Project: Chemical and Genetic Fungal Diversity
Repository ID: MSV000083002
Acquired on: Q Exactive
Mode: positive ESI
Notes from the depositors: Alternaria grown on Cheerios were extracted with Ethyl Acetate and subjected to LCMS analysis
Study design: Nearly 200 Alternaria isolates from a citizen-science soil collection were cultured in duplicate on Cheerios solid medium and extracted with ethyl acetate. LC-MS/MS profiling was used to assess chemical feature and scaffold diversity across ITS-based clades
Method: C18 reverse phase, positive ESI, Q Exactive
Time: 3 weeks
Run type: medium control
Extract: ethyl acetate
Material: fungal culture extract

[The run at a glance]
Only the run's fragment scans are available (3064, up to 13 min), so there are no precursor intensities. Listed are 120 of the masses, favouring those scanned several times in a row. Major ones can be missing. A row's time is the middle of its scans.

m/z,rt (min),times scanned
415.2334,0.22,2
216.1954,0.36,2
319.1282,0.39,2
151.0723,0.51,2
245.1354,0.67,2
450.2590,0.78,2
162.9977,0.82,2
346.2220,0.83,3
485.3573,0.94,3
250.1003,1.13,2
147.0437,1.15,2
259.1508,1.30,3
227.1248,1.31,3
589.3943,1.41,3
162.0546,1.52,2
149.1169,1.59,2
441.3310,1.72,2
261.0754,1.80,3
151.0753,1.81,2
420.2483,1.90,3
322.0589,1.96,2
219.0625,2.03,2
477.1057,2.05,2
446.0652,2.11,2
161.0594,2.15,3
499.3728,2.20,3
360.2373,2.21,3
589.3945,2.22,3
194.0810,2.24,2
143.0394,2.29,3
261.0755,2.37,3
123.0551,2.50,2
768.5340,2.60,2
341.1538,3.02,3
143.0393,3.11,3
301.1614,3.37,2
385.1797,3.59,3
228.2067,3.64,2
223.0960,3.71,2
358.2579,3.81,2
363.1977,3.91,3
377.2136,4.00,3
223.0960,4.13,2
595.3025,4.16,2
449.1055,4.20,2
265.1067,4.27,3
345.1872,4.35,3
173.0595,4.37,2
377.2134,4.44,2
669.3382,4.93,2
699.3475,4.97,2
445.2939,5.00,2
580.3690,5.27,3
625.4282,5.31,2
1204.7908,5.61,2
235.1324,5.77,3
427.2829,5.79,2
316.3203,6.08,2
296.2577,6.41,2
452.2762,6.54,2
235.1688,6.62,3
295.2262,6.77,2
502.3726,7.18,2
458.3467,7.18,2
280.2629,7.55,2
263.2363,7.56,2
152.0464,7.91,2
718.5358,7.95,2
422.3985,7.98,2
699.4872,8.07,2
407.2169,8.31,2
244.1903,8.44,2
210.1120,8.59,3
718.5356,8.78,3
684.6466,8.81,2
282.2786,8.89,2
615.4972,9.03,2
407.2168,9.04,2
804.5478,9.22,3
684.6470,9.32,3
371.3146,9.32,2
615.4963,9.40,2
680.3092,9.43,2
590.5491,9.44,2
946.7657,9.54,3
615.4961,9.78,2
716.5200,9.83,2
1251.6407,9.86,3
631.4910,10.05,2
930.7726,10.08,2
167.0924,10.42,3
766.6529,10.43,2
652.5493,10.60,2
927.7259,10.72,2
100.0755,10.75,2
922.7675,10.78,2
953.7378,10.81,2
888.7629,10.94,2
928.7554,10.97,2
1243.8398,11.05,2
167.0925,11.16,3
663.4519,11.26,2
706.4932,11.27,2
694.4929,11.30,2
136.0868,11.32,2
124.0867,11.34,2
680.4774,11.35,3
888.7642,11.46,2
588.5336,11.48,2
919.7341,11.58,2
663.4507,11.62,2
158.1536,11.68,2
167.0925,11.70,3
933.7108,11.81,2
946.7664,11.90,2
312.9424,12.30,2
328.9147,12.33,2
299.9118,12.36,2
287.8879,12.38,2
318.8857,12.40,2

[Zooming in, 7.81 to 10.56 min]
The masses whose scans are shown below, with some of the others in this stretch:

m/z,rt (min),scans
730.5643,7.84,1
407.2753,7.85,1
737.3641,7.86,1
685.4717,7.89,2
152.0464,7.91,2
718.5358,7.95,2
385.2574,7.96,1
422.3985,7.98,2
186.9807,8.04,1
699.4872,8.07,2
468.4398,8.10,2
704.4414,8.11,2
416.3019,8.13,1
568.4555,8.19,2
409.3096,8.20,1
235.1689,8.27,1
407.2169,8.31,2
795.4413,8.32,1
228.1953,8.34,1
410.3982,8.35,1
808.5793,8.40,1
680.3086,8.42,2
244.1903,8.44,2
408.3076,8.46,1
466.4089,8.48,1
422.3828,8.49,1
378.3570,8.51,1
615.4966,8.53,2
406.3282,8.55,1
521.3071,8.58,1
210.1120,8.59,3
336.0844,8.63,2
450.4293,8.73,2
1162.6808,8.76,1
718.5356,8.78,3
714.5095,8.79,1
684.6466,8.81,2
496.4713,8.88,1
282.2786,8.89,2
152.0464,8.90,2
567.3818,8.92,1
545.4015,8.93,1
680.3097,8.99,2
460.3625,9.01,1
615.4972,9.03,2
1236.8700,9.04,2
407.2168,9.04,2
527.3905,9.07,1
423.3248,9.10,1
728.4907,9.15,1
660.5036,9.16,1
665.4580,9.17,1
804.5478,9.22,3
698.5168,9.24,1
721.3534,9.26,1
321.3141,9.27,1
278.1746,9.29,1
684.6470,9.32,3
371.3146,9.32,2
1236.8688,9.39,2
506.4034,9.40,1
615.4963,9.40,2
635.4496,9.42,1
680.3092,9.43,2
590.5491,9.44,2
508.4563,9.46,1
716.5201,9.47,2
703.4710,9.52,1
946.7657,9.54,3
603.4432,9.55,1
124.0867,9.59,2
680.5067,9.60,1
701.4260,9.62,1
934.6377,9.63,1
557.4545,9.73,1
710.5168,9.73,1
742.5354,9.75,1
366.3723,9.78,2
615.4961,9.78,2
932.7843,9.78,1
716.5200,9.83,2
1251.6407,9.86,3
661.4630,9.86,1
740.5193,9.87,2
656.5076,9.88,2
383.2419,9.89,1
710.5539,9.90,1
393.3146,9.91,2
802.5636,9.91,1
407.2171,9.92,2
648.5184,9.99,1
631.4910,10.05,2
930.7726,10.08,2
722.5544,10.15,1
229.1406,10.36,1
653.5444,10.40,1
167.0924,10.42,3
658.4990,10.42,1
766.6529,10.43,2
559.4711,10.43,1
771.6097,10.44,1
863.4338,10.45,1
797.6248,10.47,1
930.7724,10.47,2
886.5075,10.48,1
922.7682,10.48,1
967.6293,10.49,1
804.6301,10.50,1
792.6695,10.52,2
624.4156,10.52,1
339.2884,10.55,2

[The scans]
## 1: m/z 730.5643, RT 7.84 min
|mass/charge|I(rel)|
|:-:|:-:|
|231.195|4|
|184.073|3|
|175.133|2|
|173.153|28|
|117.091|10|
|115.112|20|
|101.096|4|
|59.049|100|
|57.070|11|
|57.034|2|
C37H80NO12+; most likely C37H76O12 as [M+NH4]+. No structure assigned. Class: Organooxygen compounds.
Peak formulas, by exact mass: 57.070 C4H9+ | 59.049 C3H7O+ | 115.112 C7H15O+ | 117.091 C6H13O2+ | 173.153 C10H21O2+
Chance of each structure for C37H76O12 [M+NH4]+: CCCCOCC(C)OCC(C)OCC(C)OCC(C)OCC(C)OCC(C)OCC(C)OCC(C)OCC(C)OCC(C)OCC(C)O: 35% | CCCCOC(C)COC(C)COC(C)COC(C)COC(C)COC(C)COC(C)COC(C)COC(C)COC(C)COC(C)CO: 20% | CCCCOCCCOCCCOCCCOCCCOCCCOCCCOCCCOCCCOCCCOCCCOCCCO: 3% | something else: 42%

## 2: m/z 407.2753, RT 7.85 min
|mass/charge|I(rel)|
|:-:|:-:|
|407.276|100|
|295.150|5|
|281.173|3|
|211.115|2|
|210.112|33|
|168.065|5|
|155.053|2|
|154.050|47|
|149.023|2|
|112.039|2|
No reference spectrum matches. Formula: undetermined. Low-mass fragments fit 168.065 C8H10NO3+, 154.050 C7H8NO3+.

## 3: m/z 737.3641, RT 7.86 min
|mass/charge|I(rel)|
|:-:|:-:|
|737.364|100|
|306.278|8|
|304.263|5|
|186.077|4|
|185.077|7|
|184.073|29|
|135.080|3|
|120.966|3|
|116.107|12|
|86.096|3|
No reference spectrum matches. Formula: undetermined. Low-mass fragments fit 135.080 C9H11O+, 116.107 C6H14NO+, 86.096 C5H12N+.

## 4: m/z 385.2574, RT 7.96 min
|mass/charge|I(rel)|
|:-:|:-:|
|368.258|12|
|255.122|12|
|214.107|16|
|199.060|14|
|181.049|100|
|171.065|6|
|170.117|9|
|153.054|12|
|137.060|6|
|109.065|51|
Ion formula probably C21H37O6+.
Peak formulas, by exact mass: 109.065 C7H9O+ | 137.060 C8H9O2+ | 153.054 C8H9O3+ | 171.065 C8H11O4+ | 181.049 C9H9O4+ | 199.060 C9H11O5+ | 255.122 C13H19O5+

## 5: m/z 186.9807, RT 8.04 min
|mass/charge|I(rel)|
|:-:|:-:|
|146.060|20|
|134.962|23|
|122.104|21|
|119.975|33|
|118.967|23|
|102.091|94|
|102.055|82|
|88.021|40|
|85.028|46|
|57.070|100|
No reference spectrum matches. Formula: undetermined.

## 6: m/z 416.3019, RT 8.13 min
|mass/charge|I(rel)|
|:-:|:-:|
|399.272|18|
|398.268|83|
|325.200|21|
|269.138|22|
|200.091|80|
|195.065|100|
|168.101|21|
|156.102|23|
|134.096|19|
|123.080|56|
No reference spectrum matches. Formula: undetermined. Low-mass fragments fit 156.102 C8H14NO2+, 134.096 C9H12N+, 123.080 C8H11O+.

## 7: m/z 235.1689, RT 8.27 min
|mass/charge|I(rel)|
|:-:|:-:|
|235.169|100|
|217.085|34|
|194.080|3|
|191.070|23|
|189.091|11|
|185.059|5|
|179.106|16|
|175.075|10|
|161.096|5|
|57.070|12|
Ion formula C15H23O2+; adduct and structure open. A better scan would help confirm this.

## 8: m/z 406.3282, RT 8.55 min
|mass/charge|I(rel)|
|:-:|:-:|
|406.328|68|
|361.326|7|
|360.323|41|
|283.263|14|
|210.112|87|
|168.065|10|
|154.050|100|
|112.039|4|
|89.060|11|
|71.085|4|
Ion formula C23H45NNaO3+; adduct and structure open. Another ion of the same compound would help confirm this.

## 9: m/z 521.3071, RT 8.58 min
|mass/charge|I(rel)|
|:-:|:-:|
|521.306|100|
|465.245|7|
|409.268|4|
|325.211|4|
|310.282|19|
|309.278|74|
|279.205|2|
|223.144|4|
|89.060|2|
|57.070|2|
Ion formula probably C27H46NaO8+. Another ion of the same compound would help confirm this.
Peak formulas, by exact mass: 309.278 C20H37O2+ | 465.245 C23H38NaO8+ | 521.306 C27H46NaO8+ (precursor)

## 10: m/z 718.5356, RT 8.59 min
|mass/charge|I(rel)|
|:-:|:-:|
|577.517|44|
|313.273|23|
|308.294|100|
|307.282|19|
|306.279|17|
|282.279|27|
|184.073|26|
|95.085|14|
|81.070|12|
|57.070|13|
Ion formula probably C39H77NO8P+. Class: Glycerophospholipids.
Peak formulas, by exact mass: 57.070 C4H9+ | 81.070 C6H9+ | 95.085 C7H11+ | 184.073 C5H15NO4P+ | 282.279 C18H36NO+ | 306.279 C20H36NO+ | 308.294 C20H38NO+ | 313.273 C19H37O3+ | 577.517 C37H69O4+

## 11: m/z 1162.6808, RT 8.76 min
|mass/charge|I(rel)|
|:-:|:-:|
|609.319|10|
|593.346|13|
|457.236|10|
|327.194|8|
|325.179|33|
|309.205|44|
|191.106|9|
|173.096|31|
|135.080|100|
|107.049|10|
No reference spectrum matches. Formula: undetermined. Low-mass fragments fit 135.080 C9H11O+, 107.049 C7H7O+.

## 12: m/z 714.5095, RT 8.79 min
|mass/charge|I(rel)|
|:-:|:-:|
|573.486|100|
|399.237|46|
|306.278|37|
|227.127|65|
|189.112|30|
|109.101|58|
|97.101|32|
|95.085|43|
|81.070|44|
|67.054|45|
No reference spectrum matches. Formula: undetermined. Low-mass fragments fit 109.101 C8H13+, 97.101 C7H13+, 95.085 C7H11+, 81.070 C6H9+, 67.054 C5H7+.

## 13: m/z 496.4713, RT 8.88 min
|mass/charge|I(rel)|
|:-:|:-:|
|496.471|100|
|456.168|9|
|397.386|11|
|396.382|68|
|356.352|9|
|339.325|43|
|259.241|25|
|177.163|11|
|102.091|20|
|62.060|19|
C31H62NO3+; most likely C31H61NO3 as [M+H]+. No structure assigned.
Peak formulas, by exact mass: 62.060 C2H8NO+ | 102.091 C5H12NO+ | 177.163 C13H21+ | 259.241 C19H31+ | 339.325 C22H43O2+ | 356.352 C22H46NO2+ | 396.382 C25H50NO2+ | 496.471 C31H62NO3+ (precursor)
Chance of each structure for C31H61NO3 [M+H]+: CCCCCCCCCCCCCCCCCCCC(=O)OCCN1C(C)(C)CC(O)CC1(C)C (in silico): 15% | something else: 85%

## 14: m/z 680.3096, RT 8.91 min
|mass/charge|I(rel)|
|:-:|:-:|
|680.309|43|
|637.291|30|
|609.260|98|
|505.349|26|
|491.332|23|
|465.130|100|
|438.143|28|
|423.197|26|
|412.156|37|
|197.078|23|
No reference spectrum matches. Formula: undetermined.

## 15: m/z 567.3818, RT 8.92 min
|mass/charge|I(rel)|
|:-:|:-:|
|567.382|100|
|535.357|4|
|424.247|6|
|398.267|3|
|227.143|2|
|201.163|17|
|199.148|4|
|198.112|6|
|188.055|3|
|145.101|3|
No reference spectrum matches. Formula: undetermined. Losses from the precursor: CH4O to 535.357. Low-mass fragments fit 145.101 C11H13+.

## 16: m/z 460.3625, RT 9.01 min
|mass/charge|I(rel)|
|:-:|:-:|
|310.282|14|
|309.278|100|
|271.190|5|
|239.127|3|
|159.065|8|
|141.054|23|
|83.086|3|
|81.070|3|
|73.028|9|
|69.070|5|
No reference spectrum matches. Candidate ion formulas, none certain: C25H50NO6+ 0.83. Assuming C25H50NO6+: fragment formulas: 309.278 C20H37O2+, 271.190 C15H27O4+, 159.065 C7H11O4+, 141.054 C7H9O3+, 73.028 C3H5O2+, 69.070 C5H9+.

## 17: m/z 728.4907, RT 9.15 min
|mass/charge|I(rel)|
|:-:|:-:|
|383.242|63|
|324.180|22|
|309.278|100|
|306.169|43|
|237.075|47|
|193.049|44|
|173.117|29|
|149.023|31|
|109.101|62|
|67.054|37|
Ion formula probably C37H71NNaO11+. Another ion of the same compound would help confirm this.
Peak formulas, by exact mass: 67.054 C5H7+ | 109.101 C8H13+ | 149.023 C8H5O3+ | 173.117 C9H17O3+ | 193.049 C10H9O4+ | 237.075 C12H13O5+ | 306.169 C17H24NO4+ | 309.278 C20H37O2+ | 324.180 C17H26NO5+ | 383.242 C21H35O6+

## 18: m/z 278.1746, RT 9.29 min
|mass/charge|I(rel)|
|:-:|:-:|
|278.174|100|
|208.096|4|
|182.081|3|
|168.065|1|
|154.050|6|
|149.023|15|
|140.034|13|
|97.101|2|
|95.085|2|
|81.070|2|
C16H24NO3+; most likely C16H23NO3 as [M+H]+. No structure assigned.
Peak formulas, by exact mass: 81.070 C6H9+ | 95.085 C7H11+ | 97.101 C7H13+ | 140.034 C6H6NO3+ | 149.023 C8H5O3+ | 154.050 C7H8NO3+ | 168.065 C8H10NO3+ | 182.081 C9H12NO3+ | 208.096 C11H14NO3+ | 278.174 C16H24NO3+ (precursor)
Chance of each structure for C16H23NO3 [M+H]+: Cordypyridone B, C=CC1(C)CC(C)CC(C)C1c1c(O)ccn(O)c1=O: 33% | CC1CC(C)C2c3c(ccn(O)c3=O)OC(C)C2(C)C1: 16% | C=CCC1CC(C)CC(C)C1c1c(O)ccn(O)c1=O: 12% | Hypocrellutin A, CC1CC(C)C2c3c(ccn(O)c3=O)OC(C)(C1)C2C: 10% | something else: 29%

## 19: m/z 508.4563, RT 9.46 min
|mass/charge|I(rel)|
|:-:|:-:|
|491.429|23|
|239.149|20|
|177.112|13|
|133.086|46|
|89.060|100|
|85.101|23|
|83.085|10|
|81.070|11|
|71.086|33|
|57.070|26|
[M+NH4]+ of C28H58O6; a weak lead is 2-[2-[2-[2-(2-octadecoxyethoxy)ethoxy]ethoxy]ethoxy]ethanol, CCCCCCCCCCCCCCCCCCOCCOCCOCCOCCOCCO or something close to it. Class: Organooxygen compounds.
Peak formulas, by exact mass: 57.070 C4H9+ | 71.086 C5H11+ | 81.070 C6H9+ | 83.085 C6H11+ | 85.101 C6H13+ | 239.149 C10H23O6+ | 491.429 C28H59O6+

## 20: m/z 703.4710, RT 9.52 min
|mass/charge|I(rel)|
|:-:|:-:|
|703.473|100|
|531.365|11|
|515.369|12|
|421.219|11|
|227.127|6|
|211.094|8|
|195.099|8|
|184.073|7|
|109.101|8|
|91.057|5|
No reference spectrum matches. Formula: undetermined. Low-mass fragments fit 109.101 C8H13+.

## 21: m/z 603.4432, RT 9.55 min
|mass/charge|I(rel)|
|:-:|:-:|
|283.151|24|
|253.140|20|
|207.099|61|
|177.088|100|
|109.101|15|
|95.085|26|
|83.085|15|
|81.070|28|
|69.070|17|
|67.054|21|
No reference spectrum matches. Formula: undetermined. Low-mass fragments fit 109.101 C8H13+, 95.085 C7H11+, 83.085 C6H11+, 81.070 C6H9+, 69.070 C5H9+, 67.054 C5H7+.

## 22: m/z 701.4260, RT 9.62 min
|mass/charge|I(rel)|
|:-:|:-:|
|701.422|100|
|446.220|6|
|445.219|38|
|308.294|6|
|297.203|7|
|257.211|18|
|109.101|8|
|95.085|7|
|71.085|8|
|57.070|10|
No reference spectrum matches. Formula: undetermined. Low-mass fragments fit 109.101 C8H13+, 95.085 C7H11+, 71.085 C5H11+, 57.070 C4H9+.

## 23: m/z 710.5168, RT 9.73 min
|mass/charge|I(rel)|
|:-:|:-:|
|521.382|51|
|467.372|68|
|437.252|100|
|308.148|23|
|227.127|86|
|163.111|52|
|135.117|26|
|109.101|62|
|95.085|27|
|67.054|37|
Ion formula probably C40H72NO9+.
Peak formulas, by exact mass: 67.054 C5H7+ | 95.085 C7H11+ | 109.101 C8H13+ | 135.117 C10H15+ | 163.111 C11H15O+ | 227.127 C12H19O4+ | 308.148 C16H22NO5+ | 437.252 C24H37O7+ | 467.372 C28H51O5+ | 521.382 C31H53O6+

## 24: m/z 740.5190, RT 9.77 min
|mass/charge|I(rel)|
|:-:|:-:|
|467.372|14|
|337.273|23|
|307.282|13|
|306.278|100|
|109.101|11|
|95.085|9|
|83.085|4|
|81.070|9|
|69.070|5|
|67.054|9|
[M+H]+ of C41H74NO8P; a weak lead is LNAPE 18:2/N-18:2, CCCCCC=CCC=CCCCCCCCC(=O)NCCOP(=O)(O)OCC(O)COC(=O)CCCCCCCC=CCC=CCCCCC or something close to it. Class: Glycerophospholipids.
Peak formulas, by exact mass: 67.054 C5H7+ | 69.070 C5H9+ | 81.070 C6H9+ | 83.085 C6H11+ | 95.085 C7H11+ | 109.101 C8H13+ | 306.278 C20H36NO+ | 337.273 C21H37O3+ | 467.372 C28H51O5+

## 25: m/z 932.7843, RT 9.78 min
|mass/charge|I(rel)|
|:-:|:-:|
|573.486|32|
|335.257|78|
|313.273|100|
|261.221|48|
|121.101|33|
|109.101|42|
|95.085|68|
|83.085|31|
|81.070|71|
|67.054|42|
Ion formula probably C57H106NO8+.
Peak formulas, by exact mass: 67.054 C5H7+ | 81.070 C6H9+ | 83.085 C6H11+ | 95.085 C7H11+ | 109.101 C8H13+ | 121.101 C9H13+ | 261.221 C18H29O+ | 313.273 C19H37O3+ | 335.257 C21H35O3+ | 573.486 C37H65O4+

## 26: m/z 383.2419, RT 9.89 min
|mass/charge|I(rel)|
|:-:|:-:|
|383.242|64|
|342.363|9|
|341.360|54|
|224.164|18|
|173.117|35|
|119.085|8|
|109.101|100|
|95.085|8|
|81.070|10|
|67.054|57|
Ion formula probably C21H35O6+. Another ion of the same compound would help confirm this.
Peak formulas, by exact mass: 67.054 C5H7+ | 81.070 C6H9+ | 95.085 C7H11+ | 109.101 C8H13+ | 119.085 C9H11+ | 173.117 C9H17O3+ | 383.242 C21H35O6+ (precursor)

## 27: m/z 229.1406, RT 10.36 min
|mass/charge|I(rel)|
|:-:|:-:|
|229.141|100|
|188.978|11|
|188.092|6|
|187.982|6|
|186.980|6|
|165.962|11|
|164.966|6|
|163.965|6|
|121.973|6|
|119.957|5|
Ion formula probably C10H22NaO4+. Another ion of the same compound would help confirm this.

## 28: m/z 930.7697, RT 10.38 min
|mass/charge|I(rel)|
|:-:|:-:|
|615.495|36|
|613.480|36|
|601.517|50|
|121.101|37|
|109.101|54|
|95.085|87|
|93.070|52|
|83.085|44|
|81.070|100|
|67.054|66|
C57H104NO8+; most likely C57H100O8 as [M+NH4]+. No structure assigned.
Peak formulas, by exact mass: 67.054 C5H7+ | 81.070 C6H9+ | 83.085 C6H11+ | 93.070 C7H9+ | 95.085 C7H11+ | 109.101 C8H13+ | 121.101 C9H13+ | 601.517 C39H69O4+ | 613.480 C39H65O5+ | 615.495 C39H67O5+

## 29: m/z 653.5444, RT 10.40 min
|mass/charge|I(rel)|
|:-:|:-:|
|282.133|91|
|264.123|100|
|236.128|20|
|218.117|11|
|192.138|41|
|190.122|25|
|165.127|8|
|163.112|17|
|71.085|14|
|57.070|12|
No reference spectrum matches. Candidate ion formulas, none certain: C38H73N2O6+ 0.66. Assuming C38H73N2O6+: assigned product ions: 282.133 C14H20NO5+, 264.123 C14H18NO4+, 236.128 C13H18NO3+, 218.117 C13H16NO2+, 192.138 C12H18NO+, 190.122 C12H16NO+, 165.127 C11H17O+, 163.112 C11H15O+, 71.085 C5H11+, 57.070 C4H9+.

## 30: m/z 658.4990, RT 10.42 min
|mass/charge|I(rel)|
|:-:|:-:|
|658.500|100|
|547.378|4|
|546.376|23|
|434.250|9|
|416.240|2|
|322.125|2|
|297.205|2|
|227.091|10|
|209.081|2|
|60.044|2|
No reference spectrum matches. Formula: undetermined. Low-mass fragments fit 60.044 C2H6NO+.

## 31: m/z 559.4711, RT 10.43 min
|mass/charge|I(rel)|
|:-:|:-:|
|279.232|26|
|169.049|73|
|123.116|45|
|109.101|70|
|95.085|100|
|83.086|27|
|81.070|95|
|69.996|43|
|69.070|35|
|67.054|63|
Ion formula probably C36H63O4+.
Peak formulas, by exact mass: 67.054 C5H7+ | 69.070 C5H9+ | 81.070 C6H9+ | 83.086 C6H11+ | 95.085 C7H11+ | 109.101 C8H13+ | 123.116 C9H15+ | 169.049 C8H9O4+ | 279.232 C18H31O2+

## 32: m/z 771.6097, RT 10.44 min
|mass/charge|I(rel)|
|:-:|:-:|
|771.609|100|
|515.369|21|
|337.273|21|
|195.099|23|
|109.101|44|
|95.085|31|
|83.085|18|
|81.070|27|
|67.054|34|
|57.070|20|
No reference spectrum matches. Formula: undetermined. Low-mass fragments fit 109.101 C8H13+, 95.085 C7H11+, 83.085 C6H11+, 81.070 C6H9+, 67.054 C5H7+, 57.070 C4H9+.

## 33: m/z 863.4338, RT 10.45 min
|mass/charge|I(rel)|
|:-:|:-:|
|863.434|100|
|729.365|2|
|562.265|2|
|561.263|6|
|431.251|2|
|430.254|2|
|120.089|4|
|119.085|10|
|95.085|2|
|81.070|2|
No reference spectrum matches. Formula: undetermined. Low-mass fragments fit 119.085 C9H11+, 95.085 C7H11+, 81.070 C6H9+.

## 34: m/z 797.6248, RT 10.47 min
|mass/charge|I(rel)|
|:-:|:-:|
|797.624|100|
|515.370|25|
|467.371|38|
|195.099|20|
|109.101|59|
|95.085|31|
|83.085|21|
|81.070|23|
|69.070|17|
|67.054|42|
Ion formula probably C48H86NaO7+. Class: Glycerolipids.
Peak formulas, by exact mass: 67.054 C5H7+ | 69.070 C5H9+ | 81.070 C6H9+ | 83.085 C6H11+ | 95.085 C7H11+ | 109.101 C8H13+ | 195.099 C9H16NaO3+ | 797.624 C48H86NaO7+ (precursor)

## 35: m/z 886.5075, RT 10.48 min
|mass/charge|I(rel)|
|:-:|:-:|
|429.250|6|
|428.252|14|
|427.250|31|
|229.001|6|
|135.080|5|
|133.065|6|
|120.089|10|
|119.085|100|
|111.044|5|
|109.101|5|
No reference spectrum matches. Formula: undetermined. Low-mass fragments fit 135.080 C9H11O+, 119.085 C9H11+, 109.101 C8H13+.

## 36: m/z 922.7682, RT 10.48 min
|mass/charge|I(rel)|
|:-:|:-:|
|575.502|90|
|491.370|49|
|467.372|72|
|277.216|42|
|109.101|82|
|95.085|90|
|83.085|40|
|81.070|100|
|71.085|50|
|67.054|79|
Ion formula probably C55H104NO9+.
Peak formulas, by exact mass: 67.054 C5H7+ | 71.085 C5H11+ | 81.070 C6H9+ | 83.085 C6H11+ | 95.085 C7H11+ | 109.101 C8H13+ | 277.216 C18H29O2+ | 467.372 C28H51O5+ | 575.502 C37H67O4+

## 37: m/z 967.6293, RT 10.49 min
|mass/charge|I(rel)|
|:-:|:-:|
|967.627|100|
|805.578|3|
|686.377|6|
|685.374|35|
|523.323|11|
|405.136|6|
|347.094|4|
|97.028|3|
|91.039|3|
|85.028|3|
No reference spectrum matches. Formula: undetermined. Low-mass fragments fit 97.028 C5H5O2+, 91.039 C3H7O3+, 85.028 C4H5O2+.

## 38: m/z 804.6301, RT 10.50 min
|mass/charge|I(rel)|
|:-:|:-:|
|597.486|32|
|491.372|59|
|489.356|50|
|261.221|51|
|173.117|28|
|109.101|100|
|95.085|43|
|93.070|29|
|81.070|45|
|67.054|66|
Ion formula probably C48H86NO8+.
Peak formulas, by exact mass: 67.054 C5H7+ | 81.070 C6H9+ | 93.070 C7H9+ | 95.085 C7H11+ | 109.101 C8H13+ | 173.117 C9H17O3+ | 261.221 C18H29O+ | 489.356 C30H49O5+ | 491.372 C30H51O5+ | 597.486 C39H65O4+

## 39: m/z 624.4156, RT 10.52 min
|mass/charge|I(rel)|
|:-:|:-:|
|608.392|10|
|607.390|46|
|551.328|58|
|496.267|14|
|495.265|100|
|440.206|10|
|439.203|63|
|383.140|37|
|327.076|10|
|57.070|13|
Ion formula probably C38H59NO4P+.
Peak formulas, by exact mass: 57.070 C4H9+ | 383.140 C22H24O4P+ | 439.203 C26H32O4P+ | 495.265 C30H40O4P+ | 551.328 C34H48O4P+ | 607.390 C38H56O4P+
Chance of each structure for C38H55O4P [M+NH4]+: CC(C)(C)c1ccc(OP(=O)(Oc2ccc(C(C)(C)C)cc2C(C)(C)C)Oc2ccc(C(C)(C)C)cc2C(C)(C)C)cc1 (in silico): 17% | something else: 83%

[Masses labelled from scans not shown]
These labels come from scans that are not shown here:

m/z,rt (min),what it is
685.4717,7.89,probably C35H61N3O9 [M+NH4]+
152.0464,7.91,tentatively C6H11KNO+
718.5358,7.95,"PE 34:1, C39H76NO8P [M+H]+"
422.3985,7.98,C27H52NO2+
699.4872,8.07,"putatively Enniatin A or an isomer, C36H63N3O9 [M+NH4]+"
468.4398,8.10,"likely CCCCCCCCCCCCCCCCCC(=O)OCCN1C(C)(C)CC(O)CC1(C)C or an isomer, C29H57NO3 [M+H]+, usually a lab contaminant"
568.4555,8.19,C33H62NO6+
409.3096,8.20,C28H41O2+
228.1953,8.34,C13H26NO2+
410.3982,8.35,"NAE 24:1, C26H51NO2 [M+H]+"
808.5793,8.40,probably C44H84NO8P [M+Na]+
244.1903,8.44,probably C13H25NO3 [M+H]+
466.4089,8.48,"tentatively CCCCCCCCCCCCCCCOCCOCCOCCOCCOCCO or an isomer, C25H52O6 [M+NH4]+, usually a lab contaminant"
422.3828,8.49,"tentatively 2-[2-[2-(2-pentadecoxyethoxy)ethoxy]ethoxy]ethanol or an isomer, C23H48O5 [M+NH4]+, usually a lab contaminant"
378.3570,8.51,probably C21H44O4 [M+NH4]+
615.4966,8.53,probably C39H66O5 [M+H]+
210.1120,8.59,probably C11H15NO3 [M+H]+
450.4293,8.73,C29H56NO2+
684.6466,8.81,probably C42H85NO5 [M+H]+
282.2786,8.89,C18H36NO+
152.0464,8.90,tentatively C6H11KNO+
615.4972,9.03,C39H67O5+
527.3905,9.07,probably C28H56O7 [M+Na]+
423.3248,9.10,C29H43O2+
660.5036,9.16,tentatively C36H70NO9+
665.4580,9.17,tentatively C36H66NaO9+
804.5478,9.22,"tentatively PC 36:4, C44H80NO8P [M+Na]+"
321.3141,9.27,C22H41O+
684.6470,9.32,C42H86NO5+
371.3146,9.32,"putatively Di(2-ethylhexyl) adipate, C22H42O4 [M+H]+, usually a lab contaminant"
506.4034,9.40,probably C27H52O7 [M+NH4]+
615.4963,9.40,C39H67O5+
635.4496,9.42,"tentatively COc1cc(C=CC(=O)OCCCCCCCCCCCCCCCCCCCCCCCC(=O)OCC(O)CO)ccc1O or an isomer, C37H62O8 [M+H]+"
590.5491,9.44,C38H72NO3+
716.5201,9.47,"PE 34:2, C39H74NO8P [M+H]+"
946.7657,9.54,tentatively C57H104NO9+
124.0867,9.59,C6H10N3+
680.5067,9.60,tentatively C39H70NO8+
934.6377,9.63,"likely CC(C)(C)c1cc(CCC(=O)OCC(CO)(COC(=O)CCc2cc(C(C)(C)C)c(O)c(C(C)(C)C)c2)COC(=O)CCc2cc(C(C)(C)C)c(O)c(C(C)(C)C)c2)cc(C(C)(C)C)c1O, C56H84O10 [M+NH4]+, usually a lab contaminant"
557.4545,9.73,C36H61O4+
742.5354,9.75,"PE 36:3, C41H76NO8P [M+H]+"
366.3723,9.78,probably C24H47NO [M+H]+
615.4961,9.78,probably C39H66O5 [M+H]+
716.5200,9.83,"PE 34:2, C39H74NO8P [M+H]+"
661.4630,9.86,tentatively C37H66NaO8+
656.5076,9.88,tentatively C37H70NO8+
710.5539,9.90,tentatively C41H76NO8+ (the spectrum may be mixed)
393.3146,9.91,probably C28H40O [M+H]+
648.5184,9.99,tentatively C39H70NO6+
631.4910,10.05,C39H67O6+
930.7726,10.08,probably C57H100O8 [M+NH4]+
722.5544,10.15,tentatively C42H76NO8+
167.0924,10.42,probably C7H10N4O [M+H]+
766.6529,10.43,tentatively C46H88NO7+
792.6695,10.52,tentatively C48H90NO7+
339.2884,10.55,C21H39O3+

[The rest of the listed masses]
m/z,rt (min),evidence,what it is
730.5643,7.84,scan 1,probably C37H76O12 [M+NH4]+
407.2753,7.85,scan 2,no label
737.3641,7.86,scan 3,no label
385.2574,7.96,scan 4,tentatively C21H37O6+
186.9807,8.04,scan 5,no label
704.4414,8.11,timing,probably [M+Na]+ of the molecule that gives 699.4872 (putatively Enniatin A or an isomer)
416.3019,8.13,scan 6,no label
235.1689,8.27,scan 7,probably C15H23O2+
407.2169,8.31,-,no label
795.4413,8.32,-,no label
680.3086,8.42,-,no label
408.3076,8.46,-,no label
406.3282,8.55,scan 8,probably C23H45NNaO3+
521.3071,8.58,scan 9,tentatively C27H46NaO8+
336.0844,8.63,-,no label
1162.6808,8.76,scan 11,no label
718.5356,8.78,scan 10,tentatively C39H77NO8P+
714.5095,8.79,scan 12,no label
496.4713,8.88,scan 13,probably C31H61NO3 [M+H]+
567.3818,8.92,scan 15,no label
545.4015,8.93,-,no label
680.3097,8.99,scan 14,no label
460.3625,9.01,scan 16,no label
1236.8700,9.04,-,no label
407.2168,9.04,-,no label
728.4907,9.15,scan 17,tentatively C37H71NNaO11+
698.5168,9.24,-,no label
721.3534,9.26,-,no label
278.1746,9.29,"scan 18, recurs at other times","probably C16H23NO3 [M+H]+ (perhaps background, or a peak's tail)"
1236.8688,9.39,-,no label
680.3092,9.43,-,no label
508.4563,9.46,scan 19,"tentatively 2-[2-[2-[2-(2-octadecoxyethoxy)ethoxy]ethoxy]ethoxy]ethanol or an isomer, C28H58O6 [M+NH4]+, usually a lab contaminant"
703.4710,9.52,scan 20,no label
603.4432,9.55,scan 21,no label
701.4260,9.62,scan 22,no label
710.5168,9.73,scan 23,tentatively C40H72NO9+
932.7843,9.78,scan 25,tentatively C57H106NO8+
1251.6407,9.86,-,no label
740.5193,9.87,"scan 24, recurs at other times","tentatively LNAPE 18:2/N-18:2 or an isomer, C41H74NO8P [M+H]+ (perhaps background, or a peak's tail)"
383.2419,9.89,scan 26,tentatively C21H35O6+
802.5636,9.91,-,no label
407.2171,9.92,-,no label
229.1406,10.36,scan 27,tentatively C10H22NaO4+
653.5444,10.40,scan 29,no label
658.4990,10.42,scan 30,no label
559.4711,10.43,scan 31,tentatively C36H63O4+
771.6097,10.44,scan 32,no label
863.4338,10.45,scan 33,no label
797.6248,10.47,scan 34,tentatively C48H86NaO7+
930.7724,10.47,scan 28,probably C57H100O8 [M+NH4]+
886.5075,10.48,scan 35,no label
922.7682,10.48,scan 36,tentatively C55H104NO9+
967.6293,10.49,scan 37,no label
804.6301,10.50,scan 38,tentatively C48H86NO8+
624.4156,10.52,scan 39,tentatively C38H59NO4P+

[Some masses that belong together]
- At 8.07 min, 2 masses probably come from one molecule, putatively Enniatin A or an isomer (C36H63N3O9): 699.4872 [M+NH4]+ and 704.4414 [M+Na]+.